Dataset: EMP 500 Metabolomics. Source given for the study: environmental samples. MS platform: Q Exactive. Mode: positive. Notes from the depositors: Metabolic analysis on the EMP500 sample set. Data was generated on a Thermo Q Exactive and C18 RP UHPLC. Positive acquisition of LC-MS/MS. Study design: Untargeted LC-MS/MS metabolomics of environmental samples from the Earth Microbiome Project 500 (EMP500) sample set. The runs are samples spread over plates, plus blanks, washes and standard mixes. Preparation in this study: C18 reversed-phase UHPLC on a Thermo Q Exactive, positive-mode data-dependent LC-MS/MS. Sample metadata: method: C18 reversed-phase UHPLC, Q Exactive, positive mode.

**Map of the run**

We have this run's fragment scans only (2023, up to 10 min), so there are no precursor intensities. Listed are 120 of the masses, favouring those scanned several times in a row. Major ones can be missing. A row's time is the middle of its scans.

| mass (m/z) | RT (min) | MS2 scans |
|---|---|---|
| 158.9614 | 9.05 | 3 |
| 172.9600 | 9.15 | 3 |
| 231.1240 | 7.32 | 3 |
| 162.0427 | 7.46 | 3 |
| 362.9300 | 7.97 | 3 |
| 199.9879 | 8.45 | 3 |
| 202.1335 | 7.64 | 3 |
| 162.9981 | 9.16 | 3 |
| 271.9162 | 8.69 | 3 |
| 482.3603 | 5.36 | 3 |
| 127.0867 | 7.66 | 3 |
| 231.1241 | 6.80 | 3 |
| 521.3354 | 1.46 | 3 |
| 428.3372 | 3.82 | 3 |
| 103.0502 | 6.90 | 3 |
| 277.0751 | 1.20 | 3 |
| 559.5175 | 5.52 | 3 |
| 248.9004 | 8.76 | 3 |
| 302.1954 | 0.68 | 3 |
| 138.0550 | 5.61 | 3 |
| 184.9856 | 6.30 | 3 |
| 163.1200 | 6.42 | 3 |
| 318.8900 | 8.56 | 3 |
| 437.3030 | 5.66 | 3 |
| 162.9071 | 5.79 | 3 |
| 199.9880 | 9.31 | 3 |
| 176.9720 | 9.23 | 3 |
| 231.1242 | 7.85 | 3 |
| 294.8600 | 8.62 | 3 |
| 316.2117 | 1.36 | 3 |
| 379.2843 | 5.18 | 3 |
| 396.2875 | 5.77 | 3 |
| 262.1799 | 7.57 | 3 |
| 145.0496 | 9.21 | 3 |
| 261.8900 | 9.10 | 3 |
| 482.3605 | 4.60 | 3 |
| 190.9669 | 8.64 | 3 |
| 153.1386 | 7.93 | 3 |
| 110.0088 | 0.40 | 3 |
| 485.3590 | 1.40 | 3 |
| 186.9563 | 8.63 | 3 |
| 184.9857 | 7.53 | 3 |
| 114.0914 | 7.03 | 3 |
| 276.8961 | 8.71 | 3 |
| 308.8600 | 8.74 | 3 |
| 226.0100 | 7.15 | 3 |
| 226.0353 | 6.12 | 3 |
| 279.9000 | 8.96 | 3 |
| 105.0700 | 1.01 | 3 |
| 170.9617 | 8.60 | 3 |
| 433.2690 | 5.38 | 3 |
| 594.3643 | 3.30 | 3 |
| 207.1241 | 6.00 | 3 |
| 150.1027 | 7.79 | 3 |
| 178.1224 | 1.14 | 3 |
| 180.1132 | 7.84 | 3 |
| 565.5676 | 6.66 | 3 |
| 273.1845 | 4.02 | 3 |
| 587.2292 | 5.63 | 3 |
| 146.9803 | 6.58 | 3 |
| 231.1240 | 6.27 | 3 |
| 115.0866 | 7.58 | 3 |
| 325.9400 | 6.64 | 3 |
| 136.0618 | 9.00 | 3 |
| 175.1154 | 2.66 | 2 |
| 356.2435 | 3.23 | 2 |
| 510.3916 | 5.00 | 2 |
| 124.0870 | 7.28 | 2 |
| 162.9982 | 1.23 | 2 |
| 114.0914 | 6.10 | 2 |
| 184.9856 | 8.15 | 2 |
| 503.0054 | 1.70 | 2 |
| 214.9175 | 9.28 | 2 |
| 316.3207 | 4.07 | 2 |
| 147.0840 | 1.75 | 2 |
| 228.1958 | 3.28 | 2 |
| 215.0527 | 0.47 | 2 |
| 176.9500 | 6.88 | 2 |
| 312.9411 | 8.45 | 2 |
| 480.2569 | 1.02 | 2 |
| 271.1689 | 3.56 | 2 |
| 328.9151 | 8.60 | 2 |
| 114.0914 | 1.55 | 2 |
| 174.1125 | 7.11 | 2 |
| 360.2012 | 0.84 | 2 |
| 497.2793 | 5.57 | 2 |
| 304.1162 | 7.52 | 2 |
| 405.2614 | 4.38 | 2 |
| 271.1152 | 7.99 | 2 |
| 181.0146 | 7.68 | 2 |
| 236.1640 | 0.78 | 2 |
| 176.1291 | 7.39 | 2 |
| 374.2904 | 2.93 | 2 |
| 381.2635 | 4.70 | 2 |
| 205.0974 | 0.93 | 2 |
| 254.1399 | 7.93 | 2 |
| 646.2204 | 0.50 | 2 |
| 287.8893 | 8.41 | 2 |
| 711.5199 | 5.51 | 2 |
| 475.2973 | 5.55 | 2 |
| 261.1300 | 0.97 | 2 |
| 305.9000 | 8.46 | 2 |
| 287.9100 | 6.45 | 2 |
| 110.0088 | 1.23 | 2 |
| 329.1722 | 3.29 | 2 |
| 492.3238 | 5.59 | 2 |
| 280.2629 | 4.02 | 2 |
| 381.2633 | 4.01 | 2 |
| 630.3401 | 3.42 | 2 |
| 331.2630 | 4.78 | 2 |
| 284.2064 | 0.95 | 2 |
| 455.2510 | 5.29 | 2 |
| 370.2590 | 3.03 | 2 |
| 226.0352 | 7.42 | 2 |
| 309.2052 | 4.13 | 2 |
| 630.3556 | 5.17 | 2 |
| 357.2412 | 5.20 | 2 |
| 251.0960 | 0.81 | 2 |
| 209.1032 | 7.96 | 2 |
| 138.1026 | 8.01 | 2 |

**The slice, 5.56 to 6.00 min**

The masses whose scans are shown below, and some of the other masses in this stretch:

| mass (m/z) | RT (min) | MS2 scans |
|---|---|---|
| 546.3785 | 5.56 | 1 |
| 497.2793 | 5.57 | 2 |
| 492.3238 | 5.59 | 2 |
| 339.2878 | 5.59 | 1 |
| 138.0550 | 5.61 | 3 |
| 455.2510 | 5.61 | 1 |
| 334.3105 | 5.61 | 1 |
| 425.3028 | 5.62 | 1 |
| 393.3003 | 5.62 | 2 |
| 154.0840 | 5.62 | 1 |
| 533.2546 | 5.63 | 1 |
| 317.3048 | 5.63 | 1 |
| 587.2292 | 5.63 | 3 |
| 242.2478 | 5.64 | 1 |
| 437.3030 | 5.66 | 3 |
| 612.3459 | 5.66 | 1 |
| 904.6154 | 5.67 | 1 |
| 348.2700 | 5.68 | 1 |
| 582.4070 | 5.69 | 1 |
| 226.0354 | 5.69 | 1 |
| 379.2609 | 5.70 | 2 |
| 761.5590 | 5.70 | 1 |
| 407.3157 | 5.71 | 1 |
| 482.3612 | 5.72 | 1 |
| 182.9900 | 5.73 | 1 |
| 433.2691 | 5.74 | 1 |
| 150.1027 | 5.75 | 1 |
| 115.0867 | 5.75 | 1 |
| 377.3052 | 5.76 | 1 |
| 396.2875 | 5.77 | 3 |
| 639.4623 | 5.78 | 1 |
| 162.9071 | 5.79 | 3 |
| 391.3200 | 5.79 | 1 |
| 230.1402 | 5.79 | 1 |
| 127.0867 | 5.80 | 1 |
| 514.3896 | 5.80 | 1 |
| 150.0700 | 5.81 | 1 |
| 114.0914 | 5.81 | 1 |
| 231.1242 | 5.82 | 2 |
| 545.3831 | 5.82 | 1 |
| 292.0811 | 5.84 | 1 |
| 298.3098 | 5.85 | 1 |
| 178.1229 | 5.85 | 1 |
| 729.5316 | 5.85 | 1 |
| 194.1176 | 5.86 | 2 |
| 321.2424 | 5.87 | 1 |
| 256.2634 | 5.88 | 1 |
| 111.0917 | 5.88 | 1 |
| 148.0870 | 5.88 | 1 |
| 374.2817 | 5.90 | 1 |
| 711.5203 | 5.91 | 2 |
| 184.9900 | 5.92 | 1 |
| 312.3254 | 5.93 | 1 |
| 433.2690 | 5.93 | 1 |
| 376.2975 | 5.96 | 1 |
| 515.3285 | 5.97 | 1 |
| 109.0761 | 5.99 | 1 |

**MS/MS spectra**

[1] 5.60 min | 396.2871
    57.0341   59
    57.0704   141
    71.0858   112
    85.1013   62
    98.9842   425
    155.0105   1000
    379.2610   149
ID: The ion is C19H43NO5P+. Estimated probability 0.98.
Annotated peaks: 57.0341 C3H5O+; 57.0704 C4H9+; 71.0858 C5H11+; 85.1013 C6H13+; 98.9842 H4O4P+; 155.0105 C3H8O5P+; 379.2610 C19H40O5P+
Chance of each structure for C19H39O5P [M+NH4]+: CCCCCCCCCCCCCCCCOCC1COP(=O)(O)O1 18%; not listed 82%

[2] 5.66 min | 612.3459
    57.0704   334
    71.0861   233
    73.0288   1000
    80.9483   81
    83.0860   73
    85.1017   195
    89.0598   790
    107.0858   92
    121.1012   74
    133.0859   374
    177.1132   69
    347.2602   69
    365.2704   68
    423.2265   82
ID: Low-mass fragments fit 121.1012 C9H13+, 107.0858 C8H11+, 89.0598 C4H9O2+, 85.1017 C6H13+, 83.0860 C6H11+, 73.0288 C3H5O2+, 71.0861 C5H11+, 57.0704 C4H9+. Often a marker: 89.0598 (polyethylene glycol unit); isomers are possible. Formula: undetermined. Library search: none.

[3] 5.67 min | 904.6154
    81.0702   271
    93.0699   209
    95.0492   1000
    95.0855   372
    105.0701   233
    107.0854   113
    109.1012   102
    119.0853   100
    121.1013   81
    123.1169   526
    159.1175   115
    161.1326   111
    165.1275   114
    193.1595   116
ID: Low-mass fragments fit 161.1326 C12H17+, 159.1175 C12H15+, 123.1169 C9H15+, 121.1013 C9H13+, 119.0853 C9H11+, 109.1012 C8H13+, 107.0854 C8H11+, 105.0701 C8H9+, 95.0855 C7H11+, 95.0492 C6H7O+, 93.0699 C7H9+, 81.0702 C6H9+. Formula: undetermined. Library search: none.

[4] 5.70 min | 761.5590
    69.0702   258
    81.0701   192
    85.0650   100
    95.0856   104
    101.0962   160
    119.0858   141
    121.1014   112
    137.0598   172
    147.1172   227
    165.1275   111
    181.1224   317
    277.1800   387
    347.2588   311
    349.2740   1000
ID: Low-mass fragments fit 147.1172 C11H15+, 121.1014 C9H13+, 119.0858 C9H11+, 101.0962 C6H13O+, 95.0856 C7H11+, 85.0650 C5H9O+, 81.0701 C6H9+, 69.0702 C5H9+. Formula: undetermined. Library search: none.

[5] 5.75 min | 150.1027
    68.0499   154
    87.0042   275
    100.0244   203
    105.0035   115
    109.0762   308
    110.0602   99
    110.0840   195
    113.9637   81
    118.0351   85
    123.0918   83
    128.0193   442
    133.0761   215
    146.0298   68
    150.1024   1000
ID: The ion is C8H12N3+. This scan alone may not settle the call.

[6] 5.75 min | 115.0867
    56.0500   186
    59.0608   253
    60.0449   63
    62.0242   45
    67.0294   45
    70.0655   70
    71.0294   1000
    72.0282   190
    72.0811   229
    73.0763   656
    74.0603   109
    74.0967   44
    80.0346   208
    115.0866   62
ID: Ion C5H11N2O+, likely [M+H]+ of C5H10N2O; structure open. Estimated probability 0.87.
Annotated peaks: 56.0500 C3H6N+; 59.0608 C2H7N2+; 60.0449 C2H6NO+; 67.0294 C3H3N2+; 70.0655 C4H8N+; 72.0811 C4H10N+; 73.0763 C3H9N2+; 74.0603 C3H8NO+; 115.0866 C5H11N2O+ (precursor)
Chance of each structure for C5H10N2O [M+H]+: N-(1-aminopropylidene)acetamide, CCC(N)=NC(C)=O 6%; N-ethanimidoyl-N-methylacetamide, CC(=N)N(C)C(C)=O 5%; not listed 89%

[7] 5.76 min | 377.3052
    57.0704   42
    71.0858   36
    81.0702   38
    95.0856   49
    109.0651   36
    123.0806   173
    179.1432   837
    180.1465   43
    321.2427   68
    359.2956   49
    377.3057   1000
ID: Tentative composition C24H41O3+. Estimated probability 0.84.
Annotated peaks: 57.0704 C4H9+; 71.0858 C5H11+; 81.0702 C6H9+; 95.0856 C7H11+; 109.0651 C7H9O+; 123.0806 C8H11O+; 179.1432 C12H19O+; 321.2427 C20H33O3+; 359.2956 C24H39O2+; 377.3057 C24H41O3+ (precursor)

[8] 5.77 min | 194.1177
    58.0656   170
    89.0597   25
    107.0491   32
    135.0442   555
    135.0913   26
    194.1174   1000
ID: Ion C11H16NO2+, likely [M]+ of C11H16NO2; structure open. Estimated probability 0.87.
Annotated peaks: 58.0656 C3H8N+; 107.0491 C7H7O+; 135.0442 C8H7O2+; 194.1174 C11H16NO2+ (precursor)
Chance of each structure for C11H16NO2 [M]+: (4-carboxyphenyl)methyl-trimethylazanium, C[N+](C)(C)Cc1ccc(C(=O)O)cc1 57%; (3-carboxyphenyl)methyl-trimethylazanium, C[N+](C)(C)Cc1cccc(C(=O)O)c1 6%; not listed 37%

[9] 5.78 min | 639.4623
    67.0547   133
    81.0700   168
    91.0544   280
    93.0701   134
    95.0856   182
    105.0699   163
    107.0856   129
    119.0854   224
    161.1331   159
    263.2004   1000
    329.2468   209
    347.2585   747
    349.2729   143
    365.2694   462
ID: Tentative composition C38H64NaO6+. This ion alone may not settle the call. Estimated probability 0.59.
Annotated peaks: 67.0547 C5H7+; 81.0700 C6H9+; 91.0544 C7H7+; 93.0701 C7H9+; 95.0856 C7H11+; 105.0699 C8H9+; 107.0856 C8H11+; 119.0854 C9H11+; 161.1331 C12H17+; 263.2004 C17H27O2+; 347.2585 C22H35O3+; 365.2694 C22H37O4+

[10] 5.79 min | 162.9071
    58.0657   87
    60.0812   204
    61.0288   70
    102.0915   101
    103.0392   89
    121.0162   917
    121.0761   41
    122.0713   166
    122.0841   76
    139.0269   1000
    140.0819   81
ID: Formula: undetermined. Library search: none.

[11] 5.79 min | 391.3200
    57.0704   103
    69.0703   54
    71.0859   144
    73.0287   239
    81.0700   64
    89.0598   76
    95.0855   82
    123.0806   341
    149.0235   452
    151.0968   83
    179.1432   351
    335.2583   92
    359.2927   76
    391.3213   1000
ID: Tentative composition C25H43O3+. Estimated probability 0.72.
Annotated peaks: 57.0704 C4H9+; 69.0703 C5H9+; 71.0859 C5H11+; 73.0287 C3H5O2+; 81.0700 C6H9+; 95.0855 C7H11+; 123.0806 C8H11O+; 179.1432 C12H19O+; 335.2583 C21H35O3+; 391.3213 C25H43O3+ (precursor)
Chance of each structure for C25H42O3 [M+H]+: CCCCCc1oc(C=CCCCCCCCCCCC(=O)OC)c(C)c1C (in silico) 21%; not listed 79%

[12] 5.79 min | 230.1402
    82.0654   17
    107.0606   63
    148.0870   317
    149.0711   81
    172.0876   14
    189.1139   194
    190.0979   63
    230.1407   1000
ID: Tentative composition C12H16N5+. Estimated probability 0.66.
Annotated peaks: 82.0654 C5H8N+; 107.0606 C6H7N2+; 148.0870 C8H10N3+; 172.0876 C10H10N3+; 189.1139 C10H13N4+; 230.1407 C12H16N5+ (precursor)

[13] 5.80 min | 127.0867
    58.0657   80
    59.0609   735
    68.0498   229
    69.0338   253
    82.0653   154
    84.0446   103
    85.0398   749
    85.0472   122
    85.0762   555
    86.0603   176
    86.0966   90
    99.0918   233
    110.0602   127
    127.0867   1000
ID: Ion C6H11N2O+, likely [M+H]+ of C6H10N2O; structure open. Estimated probability 0.91.
Annotated peaks: 58.0657 C3H8N+; 59.0609 C2H7N2+; 68.0498 C4H6N+; 69.0338 C4H5O+; 82.0653 C5H8N+; 84.0446 C4H6NO+; 85.0398 C3H5N2O+; 85.0762 C4H9N2+; 86.0603 C4H8NO+; 99.0918 C5H11N2+; 110.0602 C6H8NO+; 127.0867 C6H11N2O+ (precursor)
Chance of each structure for C6H10N2O [M+H]+: 2,4-dimethyl-4,5-dihydro-1H-pyrimidin-6-one, CC1=NC(C)CC(=O)N1 27%; 2-methyl-1,4,5,6-tetrahydro-1,3-diazepin-7-one, CC1=NCCCC(=O)N1 6%; not listed 67%

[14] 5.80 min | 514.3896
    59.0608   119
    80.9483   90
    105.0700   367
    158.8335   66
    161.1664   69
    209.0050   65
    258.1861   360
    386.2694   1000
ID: Tentative composition C32H52NO4+. Estimated probability 0.73.
Annotated peaks: 105.0700 C8H9+; 258.1861 C17H24NO+; 386.2694 C24H36NO3+

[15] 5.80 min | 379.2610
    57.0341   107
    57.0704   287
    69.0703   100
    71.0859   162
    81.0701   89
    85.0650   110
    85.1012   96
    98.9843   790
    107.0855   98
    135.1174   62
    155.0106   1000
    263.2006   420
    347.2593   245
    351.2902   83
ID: Ion C19H40O5P+, likely [M+H]+ of C19H39O5P; structure open. Estimated probability 0.91.
Annotated peaks: 57.0341 C3H5O+; 57.0704 C4H9+; 69.0703 C5H9+; 71.0859 C5H11+; 81.0701 C6H9+; 85.0650 C5H9O+; 85.1012 C6H13+; 98.9843 H4O4P+; 107.0855 C8H11+; 135.1174 C10H15+; 155.0106 C3H8O5P+; 263.2006 C17H27O2+

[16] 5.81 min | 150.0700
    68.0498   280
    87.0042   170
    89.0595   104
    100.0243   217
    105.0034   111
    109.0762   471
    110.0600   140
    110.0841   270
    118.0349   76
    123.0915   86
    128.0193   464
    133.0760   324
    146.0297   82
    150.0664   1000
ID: Low-mass fragments fit 89.0595 C4H9O2+. Often a marker: 89.0595 (polyethylene glycol unit); isomers are possible. Formula: undetermined. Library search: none.

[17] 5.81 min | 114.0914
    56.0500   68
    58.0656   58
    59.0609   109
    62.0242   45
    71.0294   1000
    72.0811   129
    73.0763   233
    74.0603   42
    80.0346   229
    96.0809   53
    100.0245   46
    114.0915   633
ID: Tentative composition C6H12NO+. Some main peaks are unassigned, so the spectrum may be mixed.

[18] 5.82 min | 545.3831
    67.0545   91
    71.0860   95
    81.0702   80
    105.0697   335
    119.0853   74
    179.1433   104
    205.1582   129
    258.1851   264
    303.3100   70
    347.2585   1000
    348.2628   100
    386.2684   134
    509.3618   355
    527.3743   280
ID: Tentative composition C33H53O6+. Estimated probability 0.61.
Annotated peaks: 67.0545 C5H7+; 71.0860 C5H11+; 81.0702 C6H9+; 105.0697 C8H9+; 119.0853 C9H11+; 179.1433 C12H19O+; 205.1582 C14H21O+; 347.2585 C22H35O3+; 509.3618 C33H49O4+; 527.3743 C33H51O5+

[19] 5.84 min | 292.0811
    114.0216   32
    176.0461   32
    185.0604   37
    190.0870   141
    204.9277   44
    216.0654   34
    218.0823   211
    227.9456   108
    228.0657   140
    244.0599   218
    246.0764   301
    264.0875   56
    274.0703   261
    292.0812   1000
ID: Ion C14H14NO6+, likely [M+H]+ of C14H13NO6; structure open. Estimated probability 0.81.
Annotated peaks: 176.0461 C10H8O3+•; 185.0604 C12H9O2+; 190.0870 C11H12NO2+; 216.0654 C12H10NO3+; 218.0823 C12H12NO3+; 228.0657 C13H10NO3+; 244.0599 C13H10NO4+; 246.0764 C13H12NO4+; 264.0875 C13H14NO5+; 274.0703 C14H12NO5+; 292.0812 C14H14NO6+ (precursor)
Chance of each structure for C14H13NO6 [M+H]+: Lycoricidine, OC1=NC2C(=CC(O)C(O)C2O)c2cc3c(cc21)OCO3 9%; CCC1C(=O)OCc2c1c(C(=O)O)c1n(c2=O)CCC1=O 4%; not listed 87%

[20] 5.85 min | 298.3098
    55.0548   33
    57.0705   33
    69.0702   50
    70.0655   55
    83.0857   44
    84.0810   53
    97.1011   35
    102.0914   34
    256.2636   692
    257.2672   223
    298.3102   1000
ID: Ion C19H40NO+, likely [M+H]+ of C19H39NO; structure open. Estimated probability 0.84.
Annotated peaks: 55.0548 C4H7+; 57.0705 C4H9+; 69.0702 C5H9+; 70.0655 C4H8N+; 83.0857 C6H11+; 84.0810 C5H10N+; 97.1011 C7H13+; 102.0914 C5H12NO+; 256.2636 C16H34NO+; 298.3102 C19H40NO+ (precursor)

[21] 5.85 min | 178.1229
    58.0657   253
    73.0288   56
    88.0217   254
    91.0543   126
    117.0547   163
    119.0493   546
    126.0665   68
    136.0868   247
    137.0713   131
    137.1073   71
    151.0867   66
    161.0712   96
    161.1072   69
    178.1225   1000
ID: The ion is C11H16NO+. This scan alone may not settle the call.

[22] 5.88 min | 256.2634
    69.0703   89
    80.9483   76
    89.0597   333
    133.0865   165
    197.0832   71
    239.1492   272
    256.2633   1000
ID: Tentative composition C16H34NO+. This scan alone may not settle the call.

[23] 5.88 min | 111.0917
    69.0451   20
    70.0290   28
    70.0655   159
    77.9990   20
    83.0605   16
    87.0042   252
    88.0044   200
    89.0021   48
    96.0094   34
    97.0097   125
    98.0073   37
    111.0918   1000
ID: The ion is C6H11N2+. This scan alone may not settle the call.

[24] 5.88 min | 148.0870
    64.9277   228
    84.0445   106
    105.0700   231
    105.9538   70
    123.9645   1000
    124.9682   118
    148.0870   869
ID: The ion is C8H10N3+. This scan alone may not settle the call. Some main peaks are unassigned, so the spectrum may be mixed.

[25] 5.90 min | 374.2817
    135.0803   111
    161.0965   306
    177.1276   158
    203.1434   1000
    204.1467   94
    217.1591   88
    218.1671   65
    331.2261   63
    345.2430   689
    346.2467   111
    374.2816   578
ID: Tentative composition C22H36N3O2+. Estimated probability 0.51.
Annotated peaks: 135.0803 C9H11O+; 161.0965 C11H13O+; 177.1276 C12H17O+; 203.1434 C14H19O+; 217.1591 C15H21O+; 345.2430 C20H31N3O2+•; 374.2816 C22H36N3O2+ (precursor)

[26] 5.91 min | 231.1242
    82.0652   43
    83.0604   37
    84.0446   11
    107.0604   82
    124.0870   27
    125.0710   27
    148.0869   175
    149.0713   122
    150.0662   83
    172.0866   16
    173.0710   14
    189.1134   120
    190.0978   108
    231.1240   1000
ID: The ion is C12H15N4O+. Estimated probability 1.00.
Annotated peaks: 82.0652 C5H8N+; 83.0604 C4H7N2+; 84.0446 C4H6NO+; 107.0604 C6H7N2+; 124.0870 C6H10N3+; 125.0710 C6H9N2O+; 148.0869 C8H10N3+; 149.0713 C8H9N2O+; 150.0662 C7H8N3O+; 172.0866 C10H10N3+; 173.0710 C10H9N2O+; 189.1134 C10H13N4+; 190.0978 C10H12N3O+; 231.1240 C12H15N4O+ (precursor)

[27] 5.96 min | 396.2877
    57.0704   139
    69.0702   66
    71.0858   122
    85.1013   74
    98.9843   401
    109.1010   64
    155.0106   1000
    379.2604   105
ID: Elutes with scan 15, and together they fit one molecule, C19H39O5P, as [M+H]+ there and [M+NH4]+ here. The ion is then C19H43NO5P+.
Annotated peaks: 57.0704 C4H9+; 69.0702 C5H9+; 71.0858 C5H11+; 85.1013 C6H13+; 98.9843 H4O4P+; 109.1010 C8H13+; 155.0106 C3H8O5P+; 379.2604 C19H40O5P+
Chance of each structure for C19H39O5P [M+NH4]+: CCCCCCCCCCCCCCCCOCC1COP(=O)(O)O1 18%; not listed 82%

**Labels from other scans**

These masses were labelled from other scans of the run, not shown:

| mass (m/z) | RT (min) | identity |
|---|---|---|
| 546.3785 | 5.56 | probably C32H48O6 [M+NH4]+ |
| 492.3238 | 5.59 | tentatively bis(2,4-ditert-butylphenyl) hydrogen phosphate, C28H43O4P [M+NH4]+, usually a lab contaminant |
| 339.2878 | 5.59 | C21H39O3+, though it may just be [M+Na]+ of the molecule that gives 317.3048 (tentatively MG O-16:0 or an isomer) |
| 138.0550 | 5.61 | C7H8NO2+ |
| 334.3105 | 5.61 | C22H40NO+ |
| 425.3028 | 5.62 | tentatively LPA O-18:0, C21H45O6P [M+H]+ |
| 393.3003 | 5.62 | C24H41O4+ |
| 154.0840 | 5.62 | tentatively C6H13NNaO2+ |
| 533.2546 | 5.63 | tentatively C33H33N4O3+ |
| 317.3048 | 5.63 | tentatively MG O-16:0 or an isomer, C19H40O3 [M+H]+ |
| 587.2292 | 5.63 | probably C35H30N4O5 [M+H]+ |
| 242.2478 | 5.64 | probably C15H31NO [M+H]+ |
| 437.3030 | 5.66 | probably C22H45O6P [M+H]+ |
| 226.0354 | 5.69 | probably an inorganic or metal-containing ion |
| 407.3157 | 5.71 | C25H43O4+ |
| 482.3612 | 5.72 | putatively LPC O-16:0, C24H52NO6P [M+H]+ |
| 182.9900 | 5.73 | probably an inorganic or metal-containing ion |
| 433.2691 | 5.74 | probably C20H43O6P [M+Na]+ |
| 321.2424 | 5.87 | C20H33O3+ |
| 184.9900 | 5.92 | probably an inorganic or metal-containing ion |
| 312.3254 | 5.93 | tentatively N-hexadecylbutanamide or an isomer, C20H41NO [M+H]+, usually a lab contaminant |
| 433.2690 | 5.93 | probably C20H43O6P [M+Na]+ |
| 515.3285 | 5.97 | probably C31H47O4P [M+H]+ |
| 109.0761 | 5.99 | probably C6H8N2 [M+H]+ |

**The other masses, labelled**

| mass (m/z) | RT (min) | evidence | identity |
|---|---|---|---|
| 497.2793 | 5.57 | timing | probably [M+Na]+ of the molecule that gives 492.3238 (C28H43O4P), usually a lab contaminant |
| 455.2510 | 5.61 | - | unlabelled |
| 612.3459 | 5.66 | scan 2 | unlabelled |
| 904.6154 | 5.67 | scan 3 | unlabelled |
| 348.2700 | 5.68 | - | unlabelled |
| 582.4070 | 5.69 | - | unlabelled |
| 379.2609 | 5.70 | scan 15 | probably C19H39O5P [M+H]+ |
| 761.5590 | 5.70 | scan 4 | unlabelled |
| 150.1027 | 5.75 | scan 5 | probably C8H12N3+ |
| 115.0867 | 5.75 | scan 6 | probably C5H10N2O [M+H]+ |
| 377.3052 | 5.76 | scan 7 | tentatively C24H41O3+ |
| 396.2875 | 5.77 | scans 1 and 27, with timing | probably [M+NH4]+ of the molecule that gives 379.2609 (C19H39O5P) |
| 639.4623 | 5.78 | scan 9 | tentatively C38H64NaO6+ |
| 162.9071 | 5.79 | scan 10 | unlabelled |
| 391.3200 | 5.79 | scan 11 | tentatively C25H43O3+ |
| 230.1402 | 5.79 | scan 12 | tentatively C12H16N5+ |
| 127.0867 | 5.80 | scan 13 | probably C6H10N2O [M+H]+ |
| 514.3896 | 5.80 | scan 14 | tentatively C32H52NO4+ |
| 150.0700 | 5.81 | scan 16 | unlabelled |
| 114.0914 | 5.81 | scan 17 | tentatively C6H12NO+ (the spectrum may be mixed) |
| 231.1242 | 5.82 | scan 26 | C12H15N4O+ |
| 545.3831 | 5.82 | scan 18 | tentatively C33H53O6+ |
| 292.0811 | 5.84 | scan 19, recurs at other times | probably C14H13NO6 [M+H]+ (perhaps background, or a peak's tail) |
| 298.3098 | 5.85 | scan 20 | probably C19H39NO [M+H]+ |
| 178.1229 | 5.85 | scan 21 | probably C11H16NO+ |
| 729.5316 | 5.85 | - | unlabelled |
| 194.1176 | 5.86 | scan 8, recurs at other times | probably C11H16NO2 [M]+ (perhaps background, or a peak's tail) |
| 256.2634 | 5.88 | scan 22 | tentatively C16H34NO+ |
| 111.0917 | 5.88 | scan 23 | probably C6H11N2+ |
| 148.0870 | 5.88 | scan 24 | probably C8H10N3+ (the spectrum may be mixed) |
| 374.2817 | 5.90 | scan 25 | tentatively C22H36N3O2+ |
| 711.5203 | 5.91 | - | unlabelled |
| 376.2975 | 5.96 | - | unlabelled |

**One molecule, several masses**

- At 5.59 min, 2 masses probably come from one molecule, tentatively bis(2,4-ditert-butylphenyl) hydrogen phosphate (C28H43O4P), usually a lab contaminant: 492.3238 [M+NH4]+ and 497.2793 [M+Na]+.
- At 5.70 min, 2 masses probably come from one molecule, C19H39O5P: 379.2609 [M+H]+ and 396.2875 [M+NH4]+.